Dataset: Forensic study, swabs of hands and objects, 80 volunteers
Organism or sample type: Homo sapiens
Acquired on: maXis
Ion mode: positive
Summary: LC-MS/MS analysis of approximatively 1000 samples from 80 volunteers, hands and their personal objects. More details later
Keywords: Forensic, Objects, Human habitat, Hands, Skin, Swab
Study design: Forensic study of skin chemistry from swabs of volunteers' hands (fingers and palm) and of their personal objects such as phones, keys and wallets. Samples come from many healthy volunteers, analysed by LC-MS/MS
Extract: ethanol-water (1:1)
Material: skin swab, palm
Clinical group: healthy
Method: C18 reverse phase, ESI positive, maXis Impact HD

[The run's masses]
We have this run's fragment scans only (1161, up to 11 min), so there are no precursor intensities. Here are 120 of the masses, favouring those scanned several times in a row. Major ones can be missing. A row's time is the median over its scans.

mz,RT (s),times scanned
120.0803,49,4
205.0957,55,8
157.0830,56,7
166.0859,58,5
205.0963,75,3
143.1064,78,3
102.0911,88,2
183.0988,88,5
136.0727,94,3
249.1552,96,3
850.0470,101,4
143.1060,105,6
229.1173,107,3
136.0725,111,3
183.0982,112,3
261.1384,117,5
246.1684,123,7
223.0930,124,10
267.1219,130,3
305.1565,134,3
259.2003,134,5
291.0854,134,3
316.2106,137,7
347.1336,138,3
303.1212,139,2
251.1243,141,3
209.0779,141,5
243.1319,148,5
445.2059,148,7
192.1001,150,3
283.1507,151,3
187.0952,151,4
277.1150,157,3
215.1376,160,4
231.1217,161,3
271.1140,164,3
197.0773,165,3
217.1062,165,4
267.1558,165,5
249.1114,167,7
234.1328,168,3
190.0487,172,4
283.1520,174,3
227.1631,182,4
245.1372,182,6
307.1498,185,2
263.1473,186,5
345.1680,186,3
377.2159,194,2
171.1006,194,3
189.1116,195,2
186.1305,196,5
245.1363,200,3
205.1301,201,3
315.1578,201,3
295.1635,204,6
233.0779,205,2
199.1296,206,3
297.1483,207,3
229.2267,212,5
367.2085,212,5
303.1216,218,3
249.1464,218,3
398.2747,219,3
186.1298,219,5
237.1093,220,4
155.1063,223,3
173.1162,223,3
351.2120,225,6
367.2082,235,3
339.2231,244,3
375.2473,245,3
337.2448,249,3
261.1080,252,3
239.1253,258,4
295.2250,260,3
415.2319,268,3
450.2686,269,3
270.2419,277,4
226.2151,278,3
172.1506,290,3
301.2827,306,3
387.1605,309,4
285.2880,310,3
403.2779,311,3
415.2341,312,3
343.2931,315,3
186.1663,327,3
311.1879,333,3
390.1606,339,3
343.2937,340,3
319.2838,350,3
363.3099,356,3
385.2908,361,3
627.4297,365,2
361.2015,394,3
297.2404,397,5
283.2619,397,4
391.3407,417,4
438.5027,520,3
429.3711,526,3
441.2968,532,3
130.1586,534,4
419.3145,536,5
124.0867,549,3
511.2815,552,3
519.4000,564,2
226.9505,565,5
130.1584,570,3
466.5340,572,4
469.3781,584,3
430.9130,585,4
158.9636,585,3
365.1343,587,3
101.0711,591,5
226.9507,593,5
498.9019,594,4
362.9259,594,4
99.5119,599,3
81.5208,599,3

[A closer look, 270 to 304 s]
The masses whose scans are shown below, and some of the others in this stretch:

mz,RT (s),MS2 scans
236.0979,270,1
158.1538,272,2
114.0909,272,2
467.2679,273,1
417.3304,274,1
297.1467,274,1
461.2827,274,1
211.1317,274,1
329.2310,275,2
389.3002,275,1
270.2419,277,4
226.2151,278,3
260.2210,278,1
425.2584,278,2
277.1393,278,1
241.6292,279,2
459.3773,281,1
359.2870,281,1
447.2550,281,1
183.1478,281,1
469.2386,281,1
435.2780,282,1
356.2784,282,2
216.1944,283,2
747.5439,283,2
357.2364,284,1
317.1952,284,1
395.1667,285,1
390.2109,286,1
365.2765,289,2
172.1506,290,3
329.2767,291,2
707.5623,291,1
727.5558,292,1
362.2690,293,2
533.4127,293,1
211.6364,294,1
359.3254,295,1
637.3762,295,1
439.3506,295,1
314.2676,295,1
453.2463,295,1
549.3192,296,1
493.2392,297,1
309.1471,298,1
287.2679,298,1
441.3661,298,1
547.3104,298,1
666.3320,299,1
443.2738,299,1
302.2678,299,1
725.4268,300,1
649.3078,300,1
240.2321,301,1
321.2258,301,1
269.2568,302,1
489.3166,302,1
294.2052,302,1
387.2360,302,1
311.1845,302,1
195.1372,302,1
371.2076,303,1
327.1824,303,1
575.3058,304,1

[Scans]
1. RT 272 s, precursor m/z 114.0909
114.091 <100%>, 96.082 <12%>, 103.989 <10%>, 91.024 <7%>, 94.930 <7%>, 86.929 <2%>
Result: Ion formula C6H12NO+; adduct and structure open. A better scan would help confirm this.

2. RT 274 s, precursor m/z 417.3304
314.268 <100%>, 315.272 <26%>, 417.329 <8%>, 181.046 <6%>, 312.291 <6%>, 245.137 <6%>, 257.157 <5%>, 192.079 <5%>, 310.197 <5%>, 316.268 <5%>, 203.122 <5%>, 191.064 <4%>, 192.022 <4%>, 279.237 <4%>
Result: Best ion formula, uncertain: C22H45N2O5+. Estimated probability 0.57.
Peak formulas, by exact mass:
- 417.329: precursor
- 314.268: C18H36NO3+
- 312.291: C19H38NO2+
- 245.137: C12H21O5+

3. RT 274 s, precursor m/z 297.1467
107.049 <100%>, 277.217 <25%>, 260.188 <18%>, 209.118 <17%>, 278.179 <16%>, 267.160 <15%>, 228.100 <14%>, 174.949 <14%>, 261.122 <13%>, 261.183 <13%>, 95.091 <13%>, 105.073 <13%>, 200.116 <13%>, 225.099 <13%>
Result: Best ion formula, uncertain: C19H21O3+. A better scan would help confirm this. Some main peaks are unassigned, so the spectrum may be mixed.

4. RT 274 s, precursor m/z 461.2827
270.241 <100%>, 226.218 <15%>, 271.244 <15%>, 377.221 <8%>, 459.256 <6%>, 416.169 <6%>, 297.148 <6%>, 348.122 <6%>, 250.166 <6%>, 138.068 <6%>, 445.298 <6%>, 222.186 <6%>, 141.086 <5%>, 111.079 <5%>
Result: Candidate ion formulas, none certain: C26H41N2O3S+ 0.09. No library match.

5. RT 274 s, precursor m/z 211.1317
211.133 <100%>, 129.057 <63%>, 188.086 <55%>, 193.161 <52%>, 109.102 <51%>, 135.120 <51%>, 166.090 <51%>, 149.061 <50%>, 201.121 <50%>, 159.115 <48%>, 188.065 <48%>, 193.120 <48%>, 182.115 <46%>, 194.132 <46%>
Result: Best ion formula, uncertain: C12H19O3+. Some main peaks are unassigned, so the spectrum may be mixed.

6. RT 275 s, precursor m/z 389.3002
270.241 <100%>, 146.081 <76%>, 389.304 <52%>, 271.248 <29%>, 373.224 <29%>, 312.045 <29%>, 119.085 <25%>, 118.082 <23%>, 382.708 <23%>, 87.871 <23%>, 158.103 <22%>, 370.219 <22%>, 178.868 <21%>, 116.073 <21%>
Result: Small ions: 146.081 C6H12NO3+, 119.085 C9H11+. Candidate ion formulas, none certain: C20H41N2O5+ 0.19. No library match.

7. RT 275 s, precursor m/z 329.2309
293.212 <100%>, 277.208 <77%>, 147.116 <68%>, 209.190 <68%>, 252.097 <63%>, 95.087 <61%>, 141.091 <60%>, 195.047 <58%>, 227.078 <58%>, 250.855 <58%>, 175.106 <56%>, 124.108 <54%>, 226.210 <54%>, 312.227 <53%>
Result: Best ion formula, uncertain: C18H33O5+. Some main peaks are unassigned, so the spectrum may be mixed.

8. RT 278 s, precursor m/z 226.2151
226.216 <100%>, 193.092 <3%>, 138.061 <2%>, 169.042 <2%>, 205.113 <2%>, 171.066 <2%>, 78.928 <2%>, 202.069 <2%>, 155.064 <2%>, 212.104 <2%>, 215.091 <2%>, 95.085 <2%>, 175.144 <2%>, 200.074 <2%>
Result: Best ion formula, uncertain: C14H28NO+. Possibly formed in the source.

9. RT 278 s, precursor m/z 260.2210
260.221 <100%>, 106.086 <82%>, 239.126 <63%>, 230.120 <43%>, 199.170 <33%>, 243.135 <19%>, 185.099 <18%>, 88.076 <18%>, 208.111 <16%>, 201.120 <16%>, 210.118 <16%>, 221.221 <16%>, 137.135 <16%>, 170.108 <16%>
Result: Best ion formula, uncertain: C14H30NO3+. Some main peaks are unassigned, so the spectrum may be mixed.

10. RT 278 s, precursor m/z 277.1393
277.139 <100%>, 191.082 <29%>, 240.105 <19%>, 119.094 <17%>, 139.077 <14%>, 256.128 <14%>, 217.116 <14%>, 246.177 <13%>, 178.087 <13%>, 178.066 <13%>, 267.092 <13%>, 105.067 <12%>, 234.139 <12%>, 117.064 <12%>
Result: Best ion formula, uncertain: C14H22NaO4+. Another ion of the same compound would help confirm this. Some main peaks are unassigned, so the spectrum may be mixed.

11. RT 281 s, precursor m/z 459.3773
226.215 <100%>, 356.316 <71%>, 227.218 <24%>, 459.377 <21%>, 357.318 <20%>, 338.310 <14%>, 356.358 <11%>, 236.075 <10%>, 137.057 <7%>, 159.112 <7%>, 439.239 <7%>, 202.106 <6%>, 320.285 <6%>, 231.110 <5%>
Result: Candidate ion formulas, none certain: C25H51N2O5+ 0.14. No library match.

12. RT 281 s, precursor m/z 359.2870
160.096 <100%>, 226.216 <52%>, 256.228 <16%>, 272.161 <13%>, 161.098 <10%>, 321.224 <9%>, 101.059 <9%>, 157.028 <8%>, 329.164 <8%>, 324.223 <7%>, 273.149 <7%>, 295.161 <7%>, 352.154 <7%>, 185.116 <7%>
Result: Candidate ion formulas, none certain: C19H39N2O4+ 0.14. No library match.

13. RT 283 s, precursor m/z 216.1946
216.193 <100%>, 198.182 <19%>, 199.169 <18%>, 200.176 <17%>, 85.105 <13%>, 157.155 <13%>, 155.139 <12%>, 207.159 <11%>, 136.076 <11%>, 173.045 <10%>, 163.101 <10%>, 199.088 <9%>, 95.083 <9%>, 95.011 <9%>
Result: Precursor loses NH3 to 199.169. No confident formula. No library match.

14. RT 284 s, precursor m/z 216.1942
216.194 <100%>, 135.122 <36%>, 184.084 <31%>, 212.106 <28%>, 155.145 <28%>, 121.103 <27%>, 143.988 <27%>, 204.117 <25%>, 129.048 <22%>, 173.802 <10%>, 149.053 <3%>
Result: Ion formula C12H26NO2+; adduct and structure open. A better scan would help confirm this. Some main peaks are unassigned, so the spectrum may be mixed.

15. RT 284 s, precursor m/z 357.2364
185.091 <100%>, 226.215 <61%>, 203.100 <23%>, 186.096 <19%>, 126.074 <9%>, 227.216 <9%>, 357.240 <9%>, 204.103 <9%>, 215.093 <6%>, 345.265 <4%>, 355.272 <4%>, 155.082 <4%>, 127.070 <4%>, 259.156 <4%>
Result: Best ion formula, uncertain: C18H33N2O5+. A better scan would help confirm this. Estimated probability 0.72.
Peak formulas, by exact mass:
- 357.240: precursor
- 226.215: C14H28NO+
- 185.091: C8H13N2O3+
- 155.082: C7H11N2O2+

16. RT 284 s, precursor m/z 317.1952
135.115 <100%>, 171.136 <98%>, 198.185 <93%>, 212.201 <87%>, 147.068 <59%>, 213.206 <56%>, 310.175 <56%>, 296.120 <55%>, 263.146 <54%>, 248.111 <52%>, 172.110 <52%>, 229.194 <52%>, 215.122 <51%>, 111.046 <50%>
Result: Ion formula C16H29O6+; adduct and structure open. A better scan would help confirm this. Some main peaks are unassigned, so the spectrum may be mixed.

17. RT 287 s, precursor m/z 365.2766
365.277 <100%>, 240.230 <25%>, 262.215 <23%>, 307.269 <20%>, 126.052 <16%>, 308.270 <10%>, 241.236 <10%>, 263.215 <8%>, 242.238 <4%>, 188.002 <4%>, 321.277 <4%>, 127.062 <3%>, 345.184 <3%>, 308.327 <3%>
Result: Best ion formula, uncertain: C19H38N2NaO3+. A better scan would help confirm this.

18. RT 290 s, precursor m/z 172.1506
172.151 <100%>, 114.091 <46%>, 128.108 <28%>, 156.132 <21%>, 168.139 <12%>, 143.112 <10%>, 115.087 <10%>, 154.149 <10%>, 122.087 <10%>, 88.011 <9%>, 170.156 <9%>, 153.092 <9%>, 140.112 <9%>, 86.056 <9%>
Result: No confident formula. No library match.

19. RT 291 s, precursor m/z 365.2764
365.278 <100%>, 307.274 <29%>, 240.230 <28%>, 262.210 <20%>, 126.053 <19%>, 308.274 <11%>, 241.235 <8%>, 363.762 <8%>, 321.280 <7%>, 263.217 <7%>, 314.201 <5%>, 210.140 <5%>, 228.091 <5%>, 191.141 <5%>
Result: [M+Na]+ of C19H38N2O3: Lauramidopropyl betaine, CCCCCCCCCCCC(=O)NCCC[N+](C)(C)CC(=O)[O-], or an isomer much like it.

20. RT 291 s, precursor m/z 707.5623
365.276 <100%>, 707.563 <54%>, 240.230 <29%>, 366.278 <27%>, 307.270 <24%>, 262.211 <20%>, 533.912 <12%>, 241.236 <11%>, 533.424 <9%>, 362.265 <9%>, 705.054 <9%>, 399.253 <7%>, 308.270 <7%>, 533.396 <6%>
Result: Comes out with scan 19, and the two masses fit one molecule, C19H38N2O3, as [M+Na]+ there and [2M+Na]+ here. That would make the ion C38H76N4NaO6+.
Peak formulas, by exact mass:
- 707.563: precursor
- 308.270: C18H34N3O+
- 262.211: C12H28N3O3+

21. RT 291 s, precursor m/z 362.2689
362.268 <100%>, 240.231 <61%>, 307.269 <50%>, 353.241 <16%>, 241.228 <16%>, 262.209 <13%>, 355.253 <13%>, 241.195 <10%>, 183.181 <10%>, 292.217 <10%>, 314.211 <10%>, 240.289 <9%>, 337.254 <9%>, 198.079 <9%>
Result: Ion formula C22H36NO3+; adduct and structure open. A better scan would help confirm this.

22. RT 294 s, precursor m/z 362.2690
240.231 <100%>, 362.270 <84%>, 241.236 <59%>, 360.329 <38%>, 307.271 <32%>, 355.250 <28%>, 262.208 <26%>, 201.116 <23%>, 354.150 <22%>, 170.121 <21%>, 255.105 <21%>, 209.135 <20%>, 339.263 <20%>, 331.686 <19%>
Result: Best ion formula, uncertain: C22H36NO3+. Some main peaks are unassigned, so the spectrum may be mixed.

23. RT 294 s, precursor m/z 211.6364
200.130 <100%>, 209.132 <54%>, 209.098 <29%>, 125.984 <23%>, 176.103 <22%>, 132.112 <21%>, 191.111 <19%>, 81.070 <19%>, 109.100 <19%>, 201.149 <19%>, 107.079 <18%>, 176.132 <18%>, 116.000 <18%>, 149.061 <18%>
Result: No confident formula. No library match.

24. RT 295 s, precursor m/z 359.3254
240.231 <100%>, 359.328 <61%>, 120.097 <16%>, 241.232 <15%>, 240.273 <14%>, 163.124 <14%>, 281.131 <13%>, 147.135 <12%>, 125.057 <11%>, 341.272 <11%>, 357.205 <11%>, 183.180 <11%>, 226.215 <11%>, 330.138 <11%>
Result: Best ion formula, uncertain: C20H43N2O3+. A better scan would help confirm this. Some main peaks are unassigned, so the spectrum may be mixed.

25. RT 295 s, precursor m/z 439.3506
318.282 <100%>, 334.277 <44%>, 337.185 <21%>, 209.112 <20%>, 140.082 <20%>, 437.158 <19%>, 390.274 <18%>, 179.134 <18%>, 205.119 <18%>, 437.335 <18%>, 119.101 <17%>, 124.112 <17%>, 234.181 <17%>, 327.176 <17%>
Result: Small ions: 124.112 C8H14N+. No confident formula. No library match.

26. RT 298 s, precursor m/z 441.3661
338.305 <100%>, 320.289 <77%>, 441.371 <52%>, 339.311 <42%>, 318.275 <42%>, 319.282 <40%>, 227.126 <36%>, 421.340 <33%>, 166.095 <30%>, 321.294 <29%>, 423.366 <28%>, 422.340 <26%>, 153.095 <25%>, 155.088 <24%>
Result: [M+H]+ of C25H48N2O4; a weak lead is CCCCCCC(O)CC=CCCCCCCCC(=O)NCCC[N+](C)(C)CC(=O)[O-] or something close to it. Some main peaks are unassigned, so the spectrum may be mixed.

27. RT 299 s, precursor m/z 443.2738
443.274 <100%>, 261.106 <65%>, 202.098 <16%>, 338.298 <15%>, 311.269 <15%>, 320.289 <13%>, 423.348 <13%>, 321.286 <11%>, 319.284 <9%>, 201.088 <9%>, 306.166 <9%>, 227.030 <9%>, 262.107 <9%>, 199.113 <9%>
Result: No confident formula. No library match.

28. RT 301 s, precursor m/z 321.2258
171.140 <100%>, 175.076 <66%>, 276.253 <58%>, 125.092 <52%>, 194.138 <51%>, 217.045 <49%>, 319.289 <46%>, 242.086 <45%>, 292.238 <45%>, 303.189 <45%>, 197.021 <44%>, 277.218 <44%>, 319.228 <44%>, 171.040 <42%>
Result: Best ion formula, uncertain: C16H33O6+. A better scan would help confirm this. Some main peaks are unassigned, so the spectrum may be mixed.

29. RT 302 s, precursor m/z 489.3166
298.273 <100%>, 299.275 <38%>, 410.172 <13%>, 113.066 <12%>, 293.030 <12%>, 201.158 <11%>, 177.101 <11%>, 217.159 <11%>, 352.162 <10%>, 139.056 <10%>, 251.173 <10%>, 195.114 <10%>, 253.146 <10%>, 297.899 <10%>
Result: No confident formula. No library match.

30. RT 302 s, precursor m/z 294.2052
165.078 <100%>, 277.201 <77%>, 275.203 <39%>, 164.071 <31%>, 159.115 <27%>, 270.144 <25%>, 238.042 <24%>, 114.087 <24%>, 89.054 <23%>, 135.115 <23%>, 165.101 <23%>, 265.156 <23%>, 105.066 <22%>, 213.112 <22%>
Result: Best ion formula, uncertain: C17H28NO3+. Some main peaks are unassigned, so the spectrum may be mixed.

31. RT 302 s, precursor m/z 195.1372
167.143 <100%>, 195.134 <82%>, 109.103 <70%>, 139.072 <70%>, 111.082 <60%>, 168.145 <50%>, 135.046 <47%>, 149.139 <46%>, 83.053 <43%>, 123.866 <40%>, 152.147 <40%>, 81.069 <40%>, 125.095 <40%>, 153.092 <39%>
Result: Precursor loses CO to 167.143. No confident formula. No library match.

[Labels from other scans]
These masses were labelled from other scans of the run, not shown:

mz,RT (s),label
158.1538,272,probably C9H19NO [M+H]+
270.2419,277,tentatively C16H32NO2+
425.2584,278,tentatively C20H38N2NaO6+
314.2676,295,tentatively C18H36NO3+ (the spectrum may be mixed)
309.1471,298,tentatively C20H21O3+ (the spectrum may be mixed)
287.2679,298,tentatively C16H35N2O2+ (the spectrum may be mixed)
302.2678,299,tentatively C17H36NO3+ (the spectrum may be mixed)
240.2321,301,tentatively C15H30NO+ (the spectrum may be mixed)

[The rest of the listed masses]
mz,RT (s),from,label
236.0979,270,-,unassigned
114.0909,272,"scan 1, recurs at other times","probably C6H12NO+ (perhaps background, or a peak's tail)"
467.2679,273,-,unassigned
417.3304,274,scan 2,tentatively C22H45N2O5+
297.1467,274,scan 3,tentatively C19H21O3+ (the spectrum may be mixed)
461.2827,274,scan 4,unassigned
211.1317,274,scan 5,tentatively C12H19O3+ (the spectrum may be mixed)
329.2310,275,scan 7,tentatively C18H33O5+ (the spectrum may be mixed)
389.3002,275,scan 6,unassigned
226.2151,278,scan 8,tentatively C14H28NO+
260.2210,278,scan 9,tentatively C14H30NO3+ (the spectrum may be mixed)
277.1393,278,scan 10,tentatively C14H22NaO4+ (the spectrum may be mixed)
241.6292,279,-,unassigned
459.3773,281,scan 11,unassigned
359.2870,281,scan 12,unassigned
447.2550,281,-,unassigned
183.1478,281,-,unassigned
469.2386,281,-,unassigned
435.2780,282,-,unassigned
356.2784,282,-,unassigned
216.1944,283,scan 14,probably C12H26NO2+ (the spectrum may be mixed)
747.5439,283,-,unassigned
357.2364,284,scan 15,tentatively C18H33N2O5+
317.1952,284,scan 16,probably C16H29O6+ (the spectrum may be mixed)
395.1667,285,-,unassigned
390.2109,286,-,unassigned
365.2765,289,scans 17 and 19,"likely Lauramidopropyl betaine or an isomer, C19H38N2O3 [M+Na]+, usually a lab contaminant"
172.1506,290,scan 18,unassigned
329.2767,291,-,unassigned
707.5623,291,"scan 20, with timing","probably [2M+Na]+ of the molecule that gives 365.2765 (likely Lauramidopropyl betaine or an isomer), usually a lab contaminant"
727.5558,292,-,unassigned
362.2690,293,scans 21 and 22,probably C22H36NO3+
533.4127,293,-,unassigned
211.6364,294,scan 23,unassigned
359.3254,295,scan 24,tentatively C20H43N2O3+ (the spectrum may be mixed)
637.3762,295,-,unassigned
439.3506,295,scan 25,unassigned
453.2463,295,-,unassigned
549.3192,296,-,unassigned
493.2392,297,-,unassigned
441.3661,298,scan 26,"tentatively CCCCCCC(O)CC=CCCCCCCCC(=O)NCCC[N+](C)(C)CC(=O)[O-] or an isomer, C25H48N2O4 [M+H]+ (the spectrum may be mixed)"
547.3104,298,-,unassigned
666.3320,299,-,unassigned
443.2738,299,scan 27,unassigned
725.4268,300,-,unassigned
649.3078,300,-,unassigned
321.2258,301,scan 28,tentatively C16H33O6+ (the spectrum may be mixed)
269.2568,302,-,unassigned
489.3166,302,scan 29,unassigned
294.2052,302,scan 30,tentatively C17H28NO3+ (the spectrum may be mixed)
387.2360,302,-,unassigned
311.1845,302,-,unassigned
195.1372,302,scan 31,unassigned
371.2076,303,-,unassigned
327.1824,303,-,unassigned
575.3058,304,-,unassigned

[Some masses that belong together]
- At 289 s, 2 masses probably come from one molecule, likely Lauramidopropyl betaine or an isomer (C19H38N2O3), usually a lab contaminant: 365.2765 [M+Na]+ and 707.5623 [2M+Na]+.